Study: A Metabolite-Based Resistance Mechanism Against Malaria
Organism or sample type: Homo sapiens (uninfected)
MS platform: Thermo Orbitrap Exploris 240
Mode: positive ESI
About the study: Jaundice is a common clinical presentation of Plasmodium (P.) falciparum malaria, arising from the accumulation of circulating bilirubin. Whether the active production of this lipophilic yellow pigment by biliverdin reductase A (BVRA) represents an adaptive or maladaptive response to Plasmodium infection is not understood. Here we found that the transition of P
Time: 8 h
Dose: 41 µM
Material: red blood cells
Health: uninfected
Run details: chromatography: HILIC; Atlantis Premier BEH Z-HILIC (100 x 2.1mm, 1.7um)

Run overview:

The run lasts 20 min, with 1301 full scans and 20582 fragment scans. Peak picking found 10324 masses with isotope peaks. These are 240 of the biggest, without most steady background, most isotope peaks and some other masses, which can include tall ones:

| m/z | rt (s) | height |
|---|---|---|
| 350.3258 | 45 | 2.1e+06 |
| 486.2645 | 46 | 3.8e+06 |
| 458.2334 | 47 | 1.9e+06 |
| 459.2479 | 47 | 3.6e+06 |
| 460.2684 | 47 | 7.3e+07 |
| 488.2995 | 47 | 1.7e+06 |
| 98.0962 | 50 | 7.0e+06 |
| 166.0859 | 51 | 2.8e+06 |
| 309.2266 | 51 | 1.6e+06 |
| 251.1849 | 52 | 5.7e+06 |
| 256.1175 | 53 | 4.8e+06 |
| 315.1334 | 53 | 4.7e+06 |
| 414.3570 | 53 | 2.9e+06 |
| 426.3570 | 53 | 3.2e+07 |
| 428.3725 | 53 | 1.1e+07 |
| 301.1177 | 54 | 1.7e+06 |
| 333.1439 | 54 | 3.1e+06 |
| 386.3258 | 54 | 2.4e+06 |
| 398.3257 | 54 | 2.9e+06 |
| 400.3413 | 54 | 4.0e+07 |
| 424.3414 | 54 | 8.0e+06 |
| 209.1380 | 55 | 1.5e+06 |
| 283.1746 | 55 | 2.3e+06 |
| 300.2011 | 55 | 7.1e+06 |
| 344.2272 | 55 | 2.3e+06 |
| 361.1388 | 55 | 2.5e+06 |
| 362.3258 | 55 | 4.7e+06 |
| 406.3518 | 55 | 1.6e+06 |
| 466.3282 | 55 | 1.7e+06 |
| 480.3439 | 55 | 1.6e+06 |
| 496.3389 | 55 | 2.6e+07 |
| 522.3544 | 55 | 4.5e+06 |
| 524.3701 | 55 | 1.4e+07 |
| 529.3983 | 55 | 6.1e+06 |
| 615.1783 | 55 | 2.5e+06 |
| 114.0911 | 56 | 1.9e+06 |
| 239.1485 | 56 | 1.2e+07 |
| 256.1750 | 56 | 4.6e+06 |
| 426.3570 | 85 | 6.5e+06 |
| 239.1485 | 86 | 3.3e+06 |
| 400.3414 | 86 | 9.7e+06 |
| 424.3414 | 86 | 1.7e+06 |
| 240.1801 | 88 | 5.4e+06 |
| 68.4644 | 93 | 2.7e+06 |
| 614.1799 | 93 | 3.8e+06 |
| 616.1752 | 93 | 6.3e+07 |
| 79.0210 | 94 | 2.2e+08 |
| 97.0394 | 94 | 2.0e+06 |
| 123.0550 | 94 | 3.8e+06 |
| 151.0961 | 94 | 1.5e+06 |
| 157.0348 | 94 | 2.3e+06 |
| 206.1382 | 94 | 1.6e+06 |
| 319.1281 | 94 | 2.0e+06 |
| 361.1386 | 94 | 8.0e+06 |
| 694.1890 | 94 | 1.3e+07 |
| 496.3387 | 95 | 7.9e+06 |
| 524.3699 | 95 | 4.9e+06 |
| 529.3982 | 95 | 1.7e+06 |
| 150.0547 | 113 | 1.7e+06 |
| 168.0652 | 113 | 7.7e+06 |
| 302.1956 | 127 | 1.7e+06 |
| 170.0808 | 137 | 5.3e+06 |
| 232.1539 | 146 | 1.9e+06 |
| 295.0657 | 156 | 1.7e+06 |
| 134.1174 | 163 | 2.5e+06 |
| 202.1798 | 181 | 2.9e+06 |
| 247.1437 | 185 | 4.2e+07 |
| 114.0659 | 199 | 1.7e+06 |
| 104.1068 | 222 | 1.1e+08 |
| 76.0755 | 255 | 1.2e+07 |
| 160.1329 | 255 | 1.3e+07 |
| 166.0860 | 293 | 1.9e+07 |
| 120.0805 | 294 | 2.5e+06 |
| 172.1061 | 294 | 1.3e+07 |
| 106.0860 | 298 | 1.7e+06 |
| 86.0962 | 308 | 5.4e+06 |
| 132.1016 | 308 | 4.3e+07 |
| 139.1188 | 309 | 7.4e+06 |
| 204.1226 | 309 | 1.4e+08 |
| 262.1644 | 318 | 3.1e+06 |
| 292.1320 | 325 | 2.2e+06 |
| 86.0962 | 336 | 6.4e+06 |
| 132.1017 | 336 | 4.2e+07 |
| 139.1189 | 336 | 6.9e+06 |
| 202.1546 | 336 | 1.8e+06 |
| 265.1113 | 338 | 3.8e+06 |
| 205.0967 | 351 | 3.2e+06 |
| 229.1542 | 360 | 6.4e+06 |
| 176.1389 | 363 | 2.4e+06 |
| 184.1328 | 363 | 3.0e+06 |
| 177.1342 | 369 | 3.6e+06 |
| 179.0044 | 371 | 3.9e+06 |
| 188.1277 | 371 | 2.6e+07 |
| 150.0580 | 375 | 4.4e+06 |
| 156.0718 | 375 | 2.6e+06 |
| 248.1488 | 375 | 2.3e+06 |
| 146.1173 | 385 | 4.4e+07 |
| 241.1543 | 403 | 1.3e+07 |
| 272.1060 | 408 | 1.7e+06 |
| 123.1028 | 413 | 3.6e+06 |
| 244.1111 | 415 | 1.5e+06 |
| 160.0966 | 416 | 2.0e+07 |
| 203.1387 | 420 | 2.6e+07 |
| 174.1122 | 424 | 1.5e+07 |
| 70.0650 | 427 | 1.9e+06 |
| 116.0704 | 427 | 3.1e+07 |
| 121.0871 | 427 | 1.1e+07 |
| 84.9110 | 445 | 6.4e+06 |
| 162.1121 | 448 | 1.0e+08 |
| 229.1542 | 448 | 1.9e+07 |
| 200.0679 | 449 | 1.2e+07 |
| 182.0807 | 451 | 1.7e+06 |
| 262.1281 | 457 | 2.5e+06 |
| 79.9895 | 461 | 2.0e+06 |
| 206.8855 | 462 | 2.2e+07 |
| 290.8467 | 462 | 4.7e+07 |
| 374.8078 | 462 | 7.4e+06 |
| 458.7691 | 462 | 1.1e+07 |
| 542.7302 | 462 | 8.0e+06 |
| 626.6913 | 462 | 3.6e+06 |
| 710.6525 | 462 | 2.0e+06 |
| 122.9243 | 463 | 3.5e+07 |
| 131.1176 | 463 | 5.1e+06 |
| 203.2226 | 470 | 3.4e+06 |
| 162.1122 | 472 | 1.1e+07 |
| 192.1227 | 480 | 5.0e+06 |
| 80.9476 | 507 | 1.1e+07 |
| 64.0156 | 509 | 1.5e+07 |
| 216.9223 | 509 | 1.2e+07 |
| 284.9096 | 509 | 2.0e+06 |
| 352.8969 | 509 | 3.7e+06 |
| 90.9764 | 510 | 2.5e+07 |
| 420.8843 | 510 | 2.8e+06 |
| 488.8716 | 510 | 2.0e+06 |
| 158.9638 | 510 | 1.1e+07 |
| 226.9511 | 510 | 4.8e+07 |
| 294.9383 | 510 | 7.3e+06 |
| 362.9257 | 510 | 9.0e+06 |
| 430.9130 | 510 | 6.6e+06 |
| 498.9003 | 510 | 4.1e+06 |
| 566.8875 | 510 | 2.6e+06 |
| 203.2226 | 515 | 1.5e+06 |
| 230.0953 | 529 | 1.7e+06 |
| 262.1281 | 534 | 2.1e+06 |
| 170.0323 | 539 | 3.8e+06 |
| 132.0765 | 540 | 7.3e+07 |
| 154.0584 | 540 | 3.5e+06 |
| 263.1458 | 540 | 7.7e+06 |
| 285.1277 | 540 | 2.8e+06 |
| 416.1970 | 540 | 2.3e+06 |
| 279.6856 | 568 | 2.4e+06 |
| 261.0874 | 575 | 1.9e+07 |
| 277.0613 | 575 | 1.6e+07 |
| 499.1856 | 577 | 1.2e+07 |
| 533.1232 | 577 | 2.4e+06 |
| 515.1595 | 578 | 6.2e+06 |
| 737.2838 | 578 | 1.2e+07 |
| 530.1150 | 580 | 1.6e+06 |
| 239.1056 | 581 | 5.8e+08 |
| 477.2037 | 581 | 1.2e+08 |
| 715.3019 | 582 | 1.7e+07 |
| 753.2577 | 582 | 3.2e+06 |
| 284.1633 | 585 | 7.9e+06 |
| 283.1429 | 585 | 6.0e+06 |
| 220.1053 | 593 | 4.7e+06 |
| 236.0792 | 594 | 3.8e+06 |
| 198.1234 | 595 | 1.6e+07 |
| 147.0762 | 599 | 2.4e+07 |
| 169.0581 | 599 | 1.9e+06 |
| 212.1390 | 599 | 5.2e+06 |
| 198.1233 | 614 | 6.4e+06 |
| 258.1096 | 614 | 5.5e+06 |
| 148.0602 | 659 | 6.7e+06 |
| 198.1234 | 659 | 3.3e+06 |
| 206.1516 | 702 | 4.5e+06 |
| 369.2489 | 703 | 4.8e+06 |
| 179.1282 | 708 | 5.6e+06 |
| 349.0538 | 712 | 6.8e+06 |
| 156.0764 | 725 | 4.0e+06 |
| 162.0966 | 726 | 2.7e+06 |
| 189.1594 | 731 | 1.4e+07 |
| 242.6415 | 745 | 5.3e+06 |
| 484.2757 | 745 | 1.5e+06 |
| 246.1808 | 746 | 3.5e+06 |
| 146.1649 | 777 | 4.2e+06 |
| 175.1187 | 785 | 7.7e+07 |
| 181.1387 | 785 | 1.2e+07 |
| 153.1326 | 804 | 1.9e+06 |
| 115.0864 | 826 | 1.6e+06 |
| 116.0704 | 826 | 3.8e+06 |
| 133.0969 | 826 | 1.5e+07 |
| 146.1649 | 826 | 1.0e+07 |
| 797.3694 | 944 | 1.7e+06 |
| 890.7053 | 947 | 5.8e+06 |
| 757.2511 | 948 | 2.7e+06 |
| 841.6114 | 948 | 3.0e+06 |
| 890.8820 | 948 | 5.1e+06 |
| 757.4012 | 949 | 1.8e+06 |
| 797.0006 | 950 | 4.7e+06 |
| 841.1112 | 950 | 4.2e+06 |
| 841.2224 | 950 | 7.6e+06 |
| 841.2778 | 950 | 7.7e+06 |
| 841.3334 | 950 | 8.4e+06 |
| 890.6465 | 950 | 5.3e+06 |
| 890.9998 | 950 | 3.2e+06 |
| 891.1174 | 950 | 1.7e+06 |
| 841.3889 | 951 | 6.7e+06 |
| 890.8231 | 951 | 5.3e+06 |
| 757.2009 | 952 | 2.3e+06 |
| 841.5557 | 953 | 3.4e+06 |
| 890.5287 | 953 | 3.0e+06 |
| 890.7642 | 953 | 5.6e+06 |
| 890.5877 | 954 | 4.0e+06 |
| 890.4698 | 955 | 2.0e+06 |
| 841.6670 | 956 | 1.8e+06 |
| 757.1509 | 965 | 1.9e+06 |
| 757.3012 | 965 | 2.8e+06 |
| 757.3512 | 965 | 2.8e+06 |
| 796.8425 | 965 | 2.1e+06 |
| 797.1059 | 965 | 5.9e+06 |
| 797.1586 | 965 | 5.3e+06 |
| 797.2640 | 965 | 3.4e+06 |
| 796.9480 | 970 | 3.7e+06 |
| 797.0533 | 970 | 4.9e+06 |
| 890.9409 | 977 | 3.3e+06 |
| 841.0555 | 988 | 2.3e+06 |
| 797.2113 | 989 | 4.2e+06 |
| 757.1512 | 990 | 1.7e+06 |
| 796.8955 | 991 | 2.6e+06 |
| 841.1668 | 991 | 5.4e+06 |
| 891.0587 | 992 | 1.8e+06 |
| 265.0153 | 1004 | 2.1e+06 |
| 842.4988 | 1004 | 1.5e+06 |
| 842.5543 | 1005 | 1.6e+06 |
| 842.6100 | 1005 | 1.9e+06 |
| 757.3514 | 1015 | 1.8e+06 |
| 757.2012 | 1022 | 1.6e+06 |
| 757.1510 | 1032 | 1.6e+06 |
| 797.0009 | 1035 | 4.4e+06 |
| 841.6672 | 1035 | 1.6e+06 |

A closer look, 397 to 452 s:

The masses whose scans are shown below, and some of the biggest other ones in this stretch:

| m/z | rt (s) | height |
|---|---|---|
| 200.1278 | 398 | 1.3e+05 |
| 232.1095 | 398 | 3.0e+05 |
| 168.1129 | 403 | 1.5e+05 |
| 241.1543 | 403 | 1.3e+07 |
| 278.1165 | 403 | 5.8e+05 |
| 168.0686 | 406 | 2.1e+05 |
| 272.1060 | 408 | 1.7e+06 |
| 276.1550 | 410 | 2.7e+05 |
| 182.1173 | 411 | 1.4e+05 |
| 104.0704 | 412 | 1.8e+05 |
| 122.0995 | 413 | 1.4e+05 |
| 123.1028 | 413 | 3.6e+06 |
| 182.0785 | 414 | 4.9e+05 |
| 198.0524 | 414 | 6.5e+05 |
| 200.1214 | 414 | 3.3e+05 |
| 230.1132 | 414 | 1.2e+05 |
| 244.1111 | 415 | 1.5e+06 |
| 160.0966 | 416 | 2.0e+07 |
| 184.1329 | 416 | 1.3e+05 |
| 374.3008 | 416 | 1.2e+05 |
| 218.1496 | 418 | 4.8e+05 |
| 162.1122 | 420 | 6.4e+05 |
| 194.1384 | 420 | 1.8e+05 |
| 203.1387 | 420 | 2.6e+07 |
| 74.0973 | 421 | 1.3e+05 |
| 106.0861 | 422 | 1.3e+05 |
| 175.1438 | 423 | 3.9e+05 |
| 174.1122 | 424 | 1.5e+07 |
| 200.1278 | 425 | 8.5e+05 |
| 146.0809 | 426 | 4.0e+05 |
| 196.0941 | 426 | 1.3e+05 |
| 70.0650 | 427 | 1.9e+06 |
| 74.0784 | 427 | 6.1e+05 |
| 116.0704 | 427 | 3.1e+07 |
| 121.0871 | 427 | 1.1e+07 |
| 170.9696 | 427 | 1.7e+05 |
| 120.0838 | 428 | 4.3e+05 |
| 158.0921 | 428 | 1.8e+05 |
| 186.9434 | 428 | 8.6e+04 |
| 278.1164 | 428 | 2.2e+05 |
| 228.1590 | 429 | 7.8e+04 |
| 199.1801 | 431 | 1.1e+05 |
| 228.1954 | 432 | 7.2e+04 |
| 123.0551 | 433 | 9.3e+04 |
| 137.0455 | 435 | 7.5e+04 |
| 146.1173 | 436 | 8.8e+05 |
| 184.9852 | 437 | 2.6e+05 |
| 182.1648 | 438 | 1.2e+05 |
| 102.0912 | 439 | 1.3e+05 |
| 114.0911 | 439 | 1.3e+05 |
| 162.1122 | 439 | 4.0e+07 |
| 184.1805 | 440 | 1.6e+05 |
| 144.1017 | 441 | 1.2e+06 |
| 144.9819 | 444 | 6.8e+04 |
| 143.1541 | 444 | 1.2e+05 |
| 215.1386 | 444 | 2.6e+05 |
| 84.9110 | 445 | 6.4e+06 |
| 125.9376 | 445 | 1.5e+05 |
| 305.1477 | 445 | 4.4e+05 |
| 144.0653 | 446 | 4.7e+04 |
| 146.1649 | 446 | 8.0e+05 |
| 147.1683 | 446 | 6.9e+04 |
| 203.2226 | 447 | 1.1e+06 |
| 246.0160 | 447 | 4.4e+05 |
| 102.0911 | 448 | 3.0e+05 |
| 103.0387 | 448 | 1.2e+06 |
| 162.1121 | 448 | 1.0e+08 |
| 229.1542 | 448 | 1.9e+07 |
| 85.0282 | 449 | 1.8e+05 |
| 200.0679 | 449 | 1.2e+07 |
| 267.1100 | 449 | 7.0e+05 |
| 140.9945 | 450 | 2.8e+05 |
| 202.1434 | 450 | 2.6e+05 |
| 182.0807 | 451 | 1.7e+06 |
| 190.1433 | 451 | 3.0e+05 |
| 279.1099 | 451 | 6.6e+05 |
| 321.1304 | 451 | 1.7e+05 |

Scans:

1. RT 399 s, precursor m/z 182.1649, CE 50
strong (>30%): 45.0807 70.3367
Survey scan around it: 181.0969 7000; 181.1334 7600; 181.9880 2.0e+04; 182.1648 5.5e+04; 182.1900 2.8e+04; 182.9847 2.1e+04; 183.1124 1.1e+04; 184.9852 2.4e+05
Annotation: Ion formula probably C10H20N3+. A better scan would help confirm this. Some main peaks are unassigned, so the spectrum may be mixed. The spectrum may be mixed.

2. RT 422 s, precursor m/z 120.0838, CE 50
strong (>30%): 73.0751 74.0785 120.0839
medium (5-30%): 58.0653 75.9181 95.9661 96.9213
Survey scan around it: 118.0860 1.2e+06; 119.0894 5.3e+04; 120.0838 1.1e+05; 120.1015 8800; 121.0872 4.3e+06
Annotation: Precursor loses CH2O2 to 74.0785. Fragments with one fitting formula: 58.0653 C3H8N+. Formula: undetermined. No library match.

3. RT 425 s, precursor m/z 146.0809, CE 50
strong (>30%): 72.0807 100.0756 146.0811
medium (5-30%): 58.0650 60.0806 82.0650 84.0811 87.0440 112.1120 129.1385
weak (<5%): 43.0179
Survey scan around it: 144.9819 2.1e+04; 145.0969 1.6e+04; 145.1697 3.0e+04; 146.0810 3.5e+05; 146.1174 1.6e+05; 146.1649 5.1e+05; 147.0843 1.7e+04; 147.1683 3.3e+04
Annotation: Ion C6H12NO3+, likely [M+H]+ of C6H11NO3; structure open. Likely class: Carboxylic acids and derivatives. The spectrum may be mixed.
Peaks: 43.0179: C2H3O+; 58.0650: C3H8N+ (loss of C3H4O3); 60.0806: C3H10N+ (loss of C3H2O3); 72.0807: C4H10N+ (loss of C2H2O3); 82.0650: C5H8N+ (loss of CH2O2 + H2O); 84.0811: C5H10N+ (loss of CH2O3); 87.0440: C4H7O2+ (loss of C2H5NO); 100.0756: C5H10NO+ (loss of CH2O2); 146.0811: C6H12NO3+ precursor

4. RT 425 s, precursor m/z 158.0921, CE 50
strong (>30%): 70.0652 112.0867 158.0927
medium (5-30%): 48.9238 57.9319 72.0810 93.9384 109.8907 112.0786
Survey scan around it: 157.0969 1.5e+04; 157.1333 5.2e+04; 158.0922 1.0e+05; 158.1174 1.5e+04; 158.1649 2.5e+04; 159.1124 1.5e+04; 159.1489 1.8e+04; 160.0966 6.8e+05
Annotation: Ion C6H12N3O2+, likely [M+H]+ of C6H11N3O2; structure open. Likely class: Carboxylic acids and derivatives.
Peaks: 70.0652: C4H8N+ (loss of C2H4N2O2); 72.0810: C4H10N+ (loss of C2H2N2O2); 112.0867: C5H10N3+ (loss of CH2O2); 158.0927: C6H12N3O2+ precursor

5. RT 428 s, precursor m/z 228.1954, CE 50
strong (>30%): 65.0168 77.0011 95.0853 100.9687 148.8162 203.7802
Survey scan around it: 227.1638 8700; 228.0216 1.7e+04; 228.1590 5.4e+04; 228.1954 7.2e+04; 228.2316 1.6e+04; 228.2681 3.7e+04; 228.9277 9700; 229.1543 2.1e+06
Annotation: Ion formula C13H26NO2+; adduct and structure open. The spectrum may be mixed.

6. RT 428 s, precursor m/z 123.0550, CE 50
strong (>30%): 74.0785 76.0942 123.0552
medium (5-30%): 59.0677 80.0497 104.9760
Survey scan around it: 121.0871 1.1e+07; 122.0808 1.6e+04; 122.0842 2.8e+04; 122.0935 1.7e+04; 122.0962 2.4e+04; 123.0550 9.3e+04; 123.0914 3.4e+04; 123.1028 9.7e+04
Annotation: Ion formula probably C6H7N2O+. Some main peaks are unassigned, so the spectrum may be mixed. The spectrum may be mixed.

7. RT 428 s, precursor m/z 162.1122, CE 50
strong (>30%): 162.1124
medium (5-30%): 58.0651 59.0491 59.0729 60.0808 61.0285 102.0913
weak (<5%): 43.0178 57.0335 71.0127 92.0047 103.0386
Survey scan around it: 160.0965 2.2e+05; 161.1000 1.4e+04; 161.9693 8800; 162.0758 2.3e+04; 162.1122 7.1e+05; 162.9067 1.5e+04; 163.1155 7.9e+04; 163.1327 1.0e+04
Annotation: [M]+ of C7H16NO3; best candidate, uncertain: (2-hydroxy-3-methoxy-3-oxopropyl)-trimethylazanium, COC(=O)C(O)C[N+](C)(C)C. Likely class: Organonitrogen compounds.
Peaks: 43.0178: C2H3O+; 57.0335: C3H5O+; 58.0651: C3H8N+; 59.0491: C3H7O+; 60.0808: C3H10N+; 61.0285: C2H5O2+; 71.0127: C3H3O2+; 102.0913: C5H12NO+ (loss of C2H4O2); 103.0386: C4H7O3+ (loss of C3H9N); 162.1124: C7H16NO3+ precursor
Ranked candidates: 0.56 (2-hydroxy-3-methoxy-3-oxopropyl)-trimethylazanium, COC(=O)C(O)C[N+](C)(C)C as [M]+; 0.19 (2-carboxy-2-methoxyethyl)-trimethylazanium, COC(C[N+](C)(C)C)C(=O)[O-] as [M]+; 0.05 Carnitine, C[N+](C)(C)CC(O)CC(=O)O as [M]+; 0.20 something else

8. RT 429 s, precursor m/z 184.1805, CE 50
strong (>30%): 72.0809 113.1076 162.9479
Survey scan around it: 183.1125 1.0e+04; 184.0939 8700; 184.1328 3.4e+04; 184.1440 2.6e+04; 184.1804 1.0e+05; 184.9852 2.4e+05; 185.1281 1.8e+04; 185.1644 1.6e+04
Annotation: Ion C10H22N3+, likely [M+H]+ of C10H21N3; structure open.
Peaks: 72.0809: C4H10N+; 113.1076: C6H13N2+ (loss of C4H9N)

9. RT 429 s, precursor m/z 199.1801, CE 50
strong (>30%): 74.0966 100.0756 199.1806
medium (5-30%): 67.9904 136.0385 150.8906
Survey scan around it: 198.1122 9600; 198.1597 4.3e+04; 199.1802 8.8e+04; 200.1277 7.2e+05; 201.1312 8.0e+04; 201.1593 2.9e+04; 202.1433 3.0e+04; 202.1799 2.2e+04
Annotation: Ion C11H23N2O+, likely [M+H]+ of C11H22N2O; structure open. Likely class: Organic carbonic acids and derivatives.
Peaks: 74.0966: C4H12N+; 100.0756: C5H10NO+ (loss of C6H13N); 199.1806: C11H23N2O+ precursor
Ranked candidates for C11H22N2O [M+H]+: 0.37 3-cyclohexyl-1,1-diethylurea, CCN(CC)C(=O)NC1CCCCC1; 0.63 something else

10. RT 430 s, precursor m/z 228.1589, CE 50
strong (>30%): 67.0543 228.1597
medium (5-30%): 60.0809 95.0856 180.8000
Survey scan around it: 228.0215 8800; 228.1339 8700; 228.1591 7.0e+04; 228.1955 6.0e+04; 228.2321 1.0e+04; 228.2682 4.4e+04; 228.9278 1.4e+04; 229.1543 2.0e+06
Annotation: Ion formula C12H22NO3+; adduct and structure open.
Peaks: 60.0809: C3H10N+; 67.0543: C5H7+; 95.0856: C7H11+; 228.1597: C12H22NO3+ precursor

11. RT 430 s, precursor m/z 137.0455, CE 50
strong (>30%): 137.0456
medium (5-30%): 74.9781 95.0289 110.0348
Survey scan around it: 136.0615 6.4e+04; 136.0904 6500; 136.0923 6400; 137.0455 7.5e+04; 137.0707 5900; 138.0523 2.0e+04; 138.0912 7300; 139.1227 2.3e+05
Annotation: Ion C5H5N4O+, likely [M+H]+ of C5H4N4O; structure open.

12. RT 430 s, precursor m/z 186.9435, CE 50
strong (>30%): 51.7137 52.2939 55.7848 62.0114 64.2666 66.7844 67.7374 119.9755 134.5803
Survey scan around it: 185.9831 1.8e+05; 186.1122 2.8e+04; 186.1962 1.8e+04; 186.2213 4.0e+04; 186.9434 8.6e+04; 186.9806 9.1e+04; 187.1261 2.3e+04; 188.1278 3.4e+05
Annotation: Likely inorganic or metal-containing ion. A better scan would help confirm this. The spectrum may be mixed.

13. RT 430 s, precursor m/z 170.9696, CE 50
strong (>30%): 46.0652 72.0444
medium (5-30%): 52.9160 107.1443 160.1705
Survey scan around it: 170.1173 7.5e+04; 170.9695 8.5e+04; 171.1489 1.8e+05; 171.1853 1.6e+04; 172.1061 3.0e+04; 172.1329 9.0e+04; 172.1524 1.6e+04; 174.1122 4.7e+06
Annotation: Formula: undetermined. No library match. The spectrum may be mixed.

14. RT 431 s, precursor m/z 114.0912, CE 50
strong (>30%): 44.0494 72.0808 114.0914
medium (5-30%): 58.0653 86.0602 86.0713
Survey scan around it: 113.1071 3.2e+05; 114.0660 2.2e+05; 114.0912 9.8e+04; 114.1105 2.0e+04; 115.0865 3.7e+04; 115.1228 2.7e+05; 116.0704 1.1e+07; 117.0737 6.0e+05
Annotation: Ion formula C6H12NO+; adduct and structure open.
Peaks: 44.0494: C2H6N+ (loss of C4H6O); 58.0653: C3H8N+ (loss of C3H4O); 72.0808: C4H10N+ (loss of C2H2O); 86.0602: C4H8NO+ (loss of C2H4); 114.0914: C6H12NO+ precursor

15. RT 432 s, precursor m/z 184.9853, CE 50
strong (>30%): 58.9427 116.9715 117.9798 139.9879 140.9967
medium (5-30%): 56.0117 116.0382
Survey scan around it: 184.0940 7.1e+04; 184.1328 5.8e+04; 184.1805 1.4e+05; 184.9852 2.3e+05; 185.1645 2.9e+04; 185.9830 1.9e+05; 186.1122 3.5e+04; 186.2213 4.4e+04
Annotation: Likely inorganic or metal-containing ion.

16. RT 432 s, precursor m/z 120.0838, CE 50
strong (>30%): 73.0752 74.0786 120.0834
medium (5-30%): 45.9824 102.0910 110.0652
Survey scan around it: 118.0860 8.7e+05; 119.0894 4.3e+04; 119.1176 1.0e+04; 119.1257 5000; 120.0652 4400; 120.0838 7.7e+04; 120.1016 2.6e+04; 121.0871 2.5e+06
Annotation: Precursor loses CH2O2 to 74.0786. Formula: undetermined. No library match.

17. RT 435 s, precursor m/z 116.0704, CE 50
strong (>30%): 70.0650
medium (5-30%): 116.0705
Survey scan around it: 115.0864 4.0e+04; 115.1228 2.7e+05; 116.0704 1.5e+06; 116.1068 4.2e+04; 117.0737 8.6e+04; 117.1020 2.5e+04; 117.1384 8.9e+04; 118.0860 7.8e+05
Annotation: Proline, O=C(O)C1CCCN1; C5H9NO2, [M+H]+. No standard was run. Likely class: Carboxylic acids and derivatives.
Peaks: 70.0650: C4H8N+ pyrrolinium (proline/pyrrolidine immonium); 116.0705: C5H10NO2+ precursor
Ranked candidates for C5H9NO2 [M+H]+: 0.96 Proline, O=C(O)C1CCCN1; 0.04 something else

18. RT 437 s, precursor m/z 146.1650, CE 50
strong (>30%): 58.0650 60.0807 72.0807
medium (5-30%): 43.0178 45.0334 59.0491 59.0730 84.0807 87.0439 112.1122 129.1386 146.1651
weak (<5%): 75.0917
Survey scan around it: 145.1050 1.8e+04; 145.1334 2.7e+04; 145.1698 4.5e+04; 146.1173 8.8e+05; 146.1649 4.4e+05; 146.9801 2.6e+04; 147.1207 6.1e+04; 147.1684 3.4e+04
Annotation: C7H19N3, [M+H]+: spermidine or an isomer (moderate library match). NCCCCNCCCN. Compound class: Organic nitrogen compounds / Organonitrogen compounds.
Peaks: 58.0650: C3H8N+ (loss of C4H12N2); 72.0807: C4H10N+ (loss of C3H10N2); 75.0917: C3H11N2+ (loss of C4H9N); 129.1386: C7H17N2+ (loss of NH3); 146.1651: C7H20N3+ precursor

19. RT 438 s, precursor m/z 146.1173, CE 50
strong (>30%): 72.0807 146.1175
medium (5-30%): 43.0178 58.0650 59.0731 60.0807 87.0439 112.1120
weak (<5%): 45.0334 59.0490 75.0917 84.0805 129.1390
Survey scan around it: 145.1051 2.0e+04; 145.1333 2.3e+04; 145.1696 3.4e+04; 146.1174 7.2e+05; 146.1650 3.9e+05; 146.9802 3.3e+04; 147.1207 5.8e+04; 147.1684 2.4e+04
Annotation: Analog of Valine betaine (CC(C)C(C(=O)[O-])[N+](C)(C)C); mass difference -14.0157, -CH2. Ion C7H16NO2+, neutral C7H15NO2. The link is tentative.
Peaks: 43.0178: C2H3O+; 45.0334: C2H5O+; 58.0650: C3H8N+ (loss of C4H8O2); 59.0490: C3H7O+ (loss of C4H9NO); 60.0807: C3H10N+ (loss of C4H6O2); 72.0807: C4H10N+ (loss of C3H6O2); 87.0439: C4H7O2+ (loss of C3H9N); 146.1175: C7H16NO2+ precursor

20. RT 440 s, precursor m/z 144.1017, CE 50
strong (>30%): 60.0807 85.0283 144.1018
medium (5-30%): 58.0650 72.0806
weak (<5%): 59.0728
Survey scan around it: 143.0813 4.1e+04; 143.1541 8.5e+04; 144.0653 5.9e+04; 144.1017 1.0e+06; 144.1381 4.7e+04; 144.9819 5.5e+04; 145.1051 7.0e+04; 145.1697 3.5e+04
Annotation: Ion formula C7H14NO2+; adduct and structure open.
Peaks: 58.0650: C3H8N+ (loss of C4H6O2); 60.0807: C3H10N+ (loss of C4H4O2); 72.0806: C4H10N+ (loss of C3H4O2); 85.0283: C4H5O2+ (loss of C3H9N); 144.1018: C7H14NO2+ precursor

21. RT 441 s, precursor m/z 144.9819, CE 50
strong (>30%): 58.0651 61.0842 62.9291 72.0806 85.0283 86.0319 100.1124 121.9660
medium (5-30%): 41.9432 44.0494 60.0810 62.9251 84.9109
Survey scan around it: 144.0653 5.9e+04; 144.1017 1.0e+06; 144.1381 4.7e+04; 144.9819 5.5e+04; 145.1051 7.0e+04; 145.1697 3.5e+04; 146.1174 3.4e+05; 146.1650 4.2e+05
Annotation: Formula: undetermined. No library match. The spectrum may be mixed.

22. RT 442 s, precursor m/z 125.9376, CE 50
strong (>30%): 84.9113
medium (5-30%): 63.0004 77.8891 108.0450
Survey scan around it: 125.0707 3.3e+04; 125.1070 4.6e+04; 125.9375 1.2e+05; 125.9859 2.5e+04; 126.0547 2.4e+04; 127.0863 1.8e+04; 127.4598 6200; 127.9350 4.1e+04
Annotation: Likely inorganic or metal-containing ion.

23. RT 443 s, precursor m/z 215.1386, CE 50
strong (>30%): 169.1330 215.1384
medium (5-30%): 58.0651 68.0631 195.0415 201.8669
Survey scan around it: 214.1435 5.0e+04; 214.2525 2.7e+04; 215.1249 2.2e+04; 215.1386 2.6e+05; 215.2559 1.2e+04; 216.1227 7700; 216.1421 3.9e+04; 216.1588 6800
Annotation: Ion formula C10H19N2O3+; adduct and structure open. Likely class: Carboxylic acids and derivatives.
Peaks: 58.0651: C3H8N+; 169.1330: C9H17N2O+ (loss of CH2O2); 215.1384: C10H19N2O3+ precursor

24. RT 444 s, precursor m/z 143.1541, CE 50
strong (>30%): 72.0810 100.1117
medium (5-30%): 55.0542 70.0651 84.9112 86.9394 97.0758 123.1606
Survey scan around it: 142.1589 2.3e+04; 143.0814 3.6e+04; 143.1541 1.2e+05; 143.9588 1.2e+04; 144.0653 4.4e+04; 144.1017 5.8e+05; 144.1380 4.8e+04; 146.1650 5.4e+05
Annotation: Ion formula C8H19N2+; adduct and structure open.
Peaks: 55.0542: C4H7+ (loss of C4H12N2); 70.0651: C4H8N+ (loss of C4H11N); 72.0810: C4H10N+ (loss of C4H9N); 100.1117: C6H14N+ (loss of C2H5N)

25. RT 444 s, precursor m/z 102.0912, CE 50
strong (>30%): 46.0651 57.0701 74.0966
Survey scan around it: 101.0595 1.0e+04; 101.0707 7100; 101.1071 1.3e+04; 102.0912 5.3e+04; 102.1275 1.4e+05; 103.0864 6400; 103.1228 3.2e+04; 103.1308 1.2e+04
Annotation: Ion formula C5H12NO+; adduct and structure open. Possibly formed in the source.
Peaks: 46.0651: C2H8N+ (loss of C3H4O); 57.0701: C4H9+ (loss of CH3NO); 74.0966: C4H12N+ (loss of CO)

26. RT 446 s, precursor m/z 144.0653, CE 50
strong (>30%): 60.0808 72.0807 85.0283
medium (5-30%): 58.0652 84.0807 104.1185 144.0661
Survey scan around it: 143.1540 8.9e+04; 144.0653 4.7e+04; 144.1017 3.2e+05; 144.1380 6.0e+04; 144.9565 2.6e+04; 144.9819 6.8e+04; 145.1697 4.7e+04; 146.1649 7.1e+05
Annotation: Ion formula C6H10NO3+; adduct and structure open.
Peaks: 58.0652: C3H8N+ (loss of C3H2O3); 60.0808: C3H10N+ (loss of C3O3); 72.0807: C4H10N+ (loss of C2O3); 85.0283: C4H5O2+ (loss of C2H5NO); 144.0661: C6H10NO3+ precursor

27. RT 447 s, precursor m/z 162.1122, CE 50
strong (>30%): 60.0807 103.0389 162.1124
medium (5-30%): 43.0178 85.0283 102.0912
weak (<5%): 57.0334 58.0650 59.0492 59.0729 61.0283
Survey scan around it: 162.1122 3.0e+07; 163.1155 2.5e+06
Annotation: Ion formula C7H16NO3+; adduct and structure open. Likely class: Organonitrogen compounds.
Peaks: 43.0178: C2H3O+; 57.0334: C3H5O+; 58.0650: C3H8N+; 59.0492: C3H7O+; 60.0807: C3H10N+; 61.0283: C2H5O2+; 85.0283: C4H5O2+; 102.0912: C5H12NO+ (loss of C2H4O2); 103.0389: C4H7O3+ (loss of C3H9N); 162.1124: C7H16NO3+ precursor

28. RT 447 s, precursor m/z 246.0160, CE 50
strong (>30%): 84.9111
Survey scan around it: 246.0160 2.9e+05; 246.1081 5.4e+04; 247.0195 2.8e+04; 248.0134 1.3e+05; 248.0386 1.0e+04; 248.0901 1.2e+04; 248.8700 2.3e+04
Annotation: Likely inorganic or metal-containing ion.

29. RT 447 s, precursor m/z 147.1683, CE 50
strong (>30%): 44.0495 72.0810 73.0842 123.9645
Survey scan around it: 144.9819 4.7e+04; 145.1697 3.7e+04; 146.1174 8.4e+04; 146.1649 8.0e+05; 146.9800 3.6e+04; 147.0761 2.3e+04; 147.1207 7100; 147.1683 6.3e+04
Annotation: Ion formula C7H20N3+; adduct and structure open. The selected precursor is its M+1 isotope peak. The spectrum may be mixed.

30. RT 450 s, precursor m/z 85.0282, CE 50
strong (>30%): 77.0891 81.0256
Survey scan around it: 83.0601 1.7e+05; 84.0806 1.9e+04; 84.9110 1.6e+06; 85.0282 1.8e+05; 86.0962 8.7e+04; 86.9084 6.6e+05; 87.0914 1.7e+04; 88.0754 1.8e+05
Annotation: Appears at about the same time as scan 27, which has this ion among its fragments, so it may be a piece broken off in the ion source. Without that clue: Ion formula C4H5O2+; adduct and structure open. Possibly formed in the source. The spectrum may be mixed.

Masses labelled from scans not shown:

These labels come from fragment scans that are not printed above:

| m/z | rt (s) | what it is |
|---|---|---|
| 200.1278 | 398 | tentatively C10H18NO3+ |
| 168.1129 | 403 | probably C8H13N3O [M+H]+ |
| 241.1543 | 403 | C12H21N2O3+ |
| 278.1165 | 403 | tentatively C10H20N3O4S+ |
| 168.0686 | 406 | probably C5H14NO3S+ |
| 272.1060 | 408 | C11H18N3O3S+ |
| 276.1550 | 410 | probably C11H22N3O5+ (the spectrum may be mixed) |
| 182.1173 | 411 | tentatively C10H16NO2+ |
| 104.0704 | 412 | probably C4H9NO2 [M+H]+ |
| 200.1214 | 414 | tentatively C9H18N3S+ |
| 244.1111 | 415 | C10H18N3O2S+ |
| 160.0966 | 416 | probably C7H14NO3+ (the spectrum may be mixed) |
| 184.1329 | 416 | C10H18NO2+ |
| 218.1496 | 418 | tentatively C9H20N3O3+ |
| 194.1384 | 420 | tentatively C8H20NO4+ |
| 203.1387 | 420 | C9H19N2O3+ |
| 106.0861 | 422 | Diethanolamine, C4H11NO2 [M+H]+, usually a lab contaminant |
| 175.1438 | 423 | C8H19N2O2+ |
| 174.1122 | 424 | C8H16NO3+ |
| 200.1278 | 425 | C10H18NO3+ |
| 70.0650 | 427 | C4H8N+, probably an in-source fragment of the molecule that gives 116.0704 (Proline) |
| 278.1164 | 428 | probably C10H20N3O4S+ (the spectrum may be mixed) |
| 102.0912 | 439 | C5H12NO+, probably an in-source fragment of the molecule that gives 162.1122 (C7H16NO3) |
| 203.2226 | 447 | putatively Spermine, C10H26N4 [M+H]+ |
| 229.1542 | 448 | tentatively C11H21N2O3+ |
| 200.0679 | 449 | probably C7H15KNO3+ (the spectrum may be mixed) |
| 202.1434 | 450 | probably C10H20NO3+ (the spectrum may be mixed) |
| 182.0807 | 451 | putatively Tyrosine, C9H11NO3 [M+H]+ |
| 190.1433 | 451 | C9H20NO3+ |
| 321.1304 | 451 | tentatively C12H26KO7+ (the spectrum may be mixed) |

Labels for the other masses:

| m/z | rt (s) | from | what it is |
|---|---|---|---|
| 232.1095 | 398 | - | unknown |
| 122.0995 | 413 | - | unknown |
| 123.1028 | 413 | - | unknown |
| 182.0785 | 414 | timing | probably [M+Na]+ of the molecule that gives 160.0966 (C7H13NO3) |
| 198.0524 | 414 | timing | probably [M+K]+ of the molecule that gives 160.0966 (C7H13NO3) |
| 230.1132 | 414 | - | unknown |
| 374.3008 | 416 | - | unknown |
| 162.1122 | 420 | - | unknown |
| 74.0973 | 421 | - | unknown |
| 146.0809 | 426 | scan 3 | probably C6H11NO3 [M+H]+ (the spectrum may be mixed) |
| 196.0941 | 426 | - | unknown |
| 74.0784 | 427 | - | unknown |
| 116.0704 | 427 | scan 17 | Proline, C5H9NO2 [M+H]+ |
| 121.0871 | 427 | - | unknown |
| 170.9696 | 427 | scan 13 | unknown |
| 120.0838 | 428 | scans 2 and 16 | unknown |
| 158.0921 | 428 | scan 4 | probably C6H11N3O2 [M+H]+ |
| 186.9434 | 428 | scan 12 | probably an inorganic or metal-containing ion |
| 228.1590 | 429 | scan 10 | C12H22NO3+ |
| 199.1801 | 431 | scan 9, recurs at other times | probably C11H22N2O [M+H]+ (perhaps background, or a peak's tail) |
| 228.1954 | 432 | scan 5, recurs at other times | probably C13H26NO2+ (the spectrum may be mixed) (perhaps background, or a peak's tail) |
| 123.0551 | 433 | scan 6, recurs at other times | tentatively C6H7N2O+ (the spectrum may be mixed) (perhaps background, or a peak's tail) |
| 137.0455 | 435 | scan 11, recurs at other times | probably C5H4N4O [M+H]+ (perhaps background, or a peak's tail) |
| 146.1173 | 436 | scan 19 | C7H16NO2+ |
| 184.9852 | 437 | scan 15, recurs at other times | probably an inorganic or metal-containing ion (perhaps background, or a peak's tail) |
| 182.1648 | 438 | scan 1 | tentatively C10H20N3+ (the spectrum may be mixed) |
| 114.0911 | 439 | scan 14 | C6H12NO+ |
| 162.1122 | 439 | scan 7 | tentatively (2-hydroxy-3-methoxy-3-oxopropyl)-trimethylazanium, C7H16NO3 [M]+ |
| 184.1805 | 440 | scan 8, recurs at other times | probably C10H21N3 [M+H]+ (perhaps background, or a peak's tail) |
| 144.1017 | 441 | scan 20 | C7H14NO2+ |
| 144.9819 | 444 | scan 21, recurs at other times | unknown (perhaps background, or a peak's tail) |
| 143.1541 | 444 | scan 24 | C8H19N2+ |
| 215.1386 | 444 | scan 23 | C10H19N2O3+ |
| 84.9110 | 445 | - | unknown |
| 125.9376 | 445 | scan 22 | probably an inorganic or metal-containing ion |
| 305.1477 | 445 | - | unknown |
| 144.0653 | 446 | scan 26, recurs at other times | C6H10NO3+ (perhaps background, or a peak's tail) |
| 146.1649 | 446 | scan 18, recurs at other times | tentatively spermidine or an isomer, C7H19N3 [M+H]+ (perhaps background, or a peak's tail) |
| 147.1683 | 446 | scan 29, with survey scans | probably an isotope peak of 146.1649 |
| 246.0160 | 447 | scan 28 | probably an inorganic or metal-containing ion |
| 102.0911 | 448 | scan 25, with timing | C5H12NO+, probably an in-source fragment of the molecule that gives 162.1121 (C7H16NO3+) |
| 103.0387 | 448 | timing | probably an in-source fragment of the molecule that gives 162.1121 (C7H16NO3+) |
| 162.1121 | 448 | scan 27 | C7H16NO3+ |
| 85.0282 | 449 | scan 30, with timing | C4H5O2+, probably an in-source fragment of the molecule that gives 162.1121 (C7H16NO3+) |
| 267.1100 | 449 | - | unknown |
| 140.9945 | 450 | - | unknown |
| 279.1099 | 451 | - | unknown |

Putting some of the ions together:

- At 416 s, 3 masses probably come from one molecule, C7H13NO3: 160.0966 [M+H]+, 182.0785 [M+Na]+ and 198.0524 [M+K]+.
- At 427 s, 2 masses probably come from one molecule, Proline (C5H9NO2): 116.0704 [M+H]+ and 70.0650 fragment.
- At 439 s, 2 masses probably come from one molecule, tentatively (2-hydroxy-3-methoxy-3-oxopropyl)-trimethylazanium (C7H16NO3): 162.1122 [M]+ and 102.0912 fragment.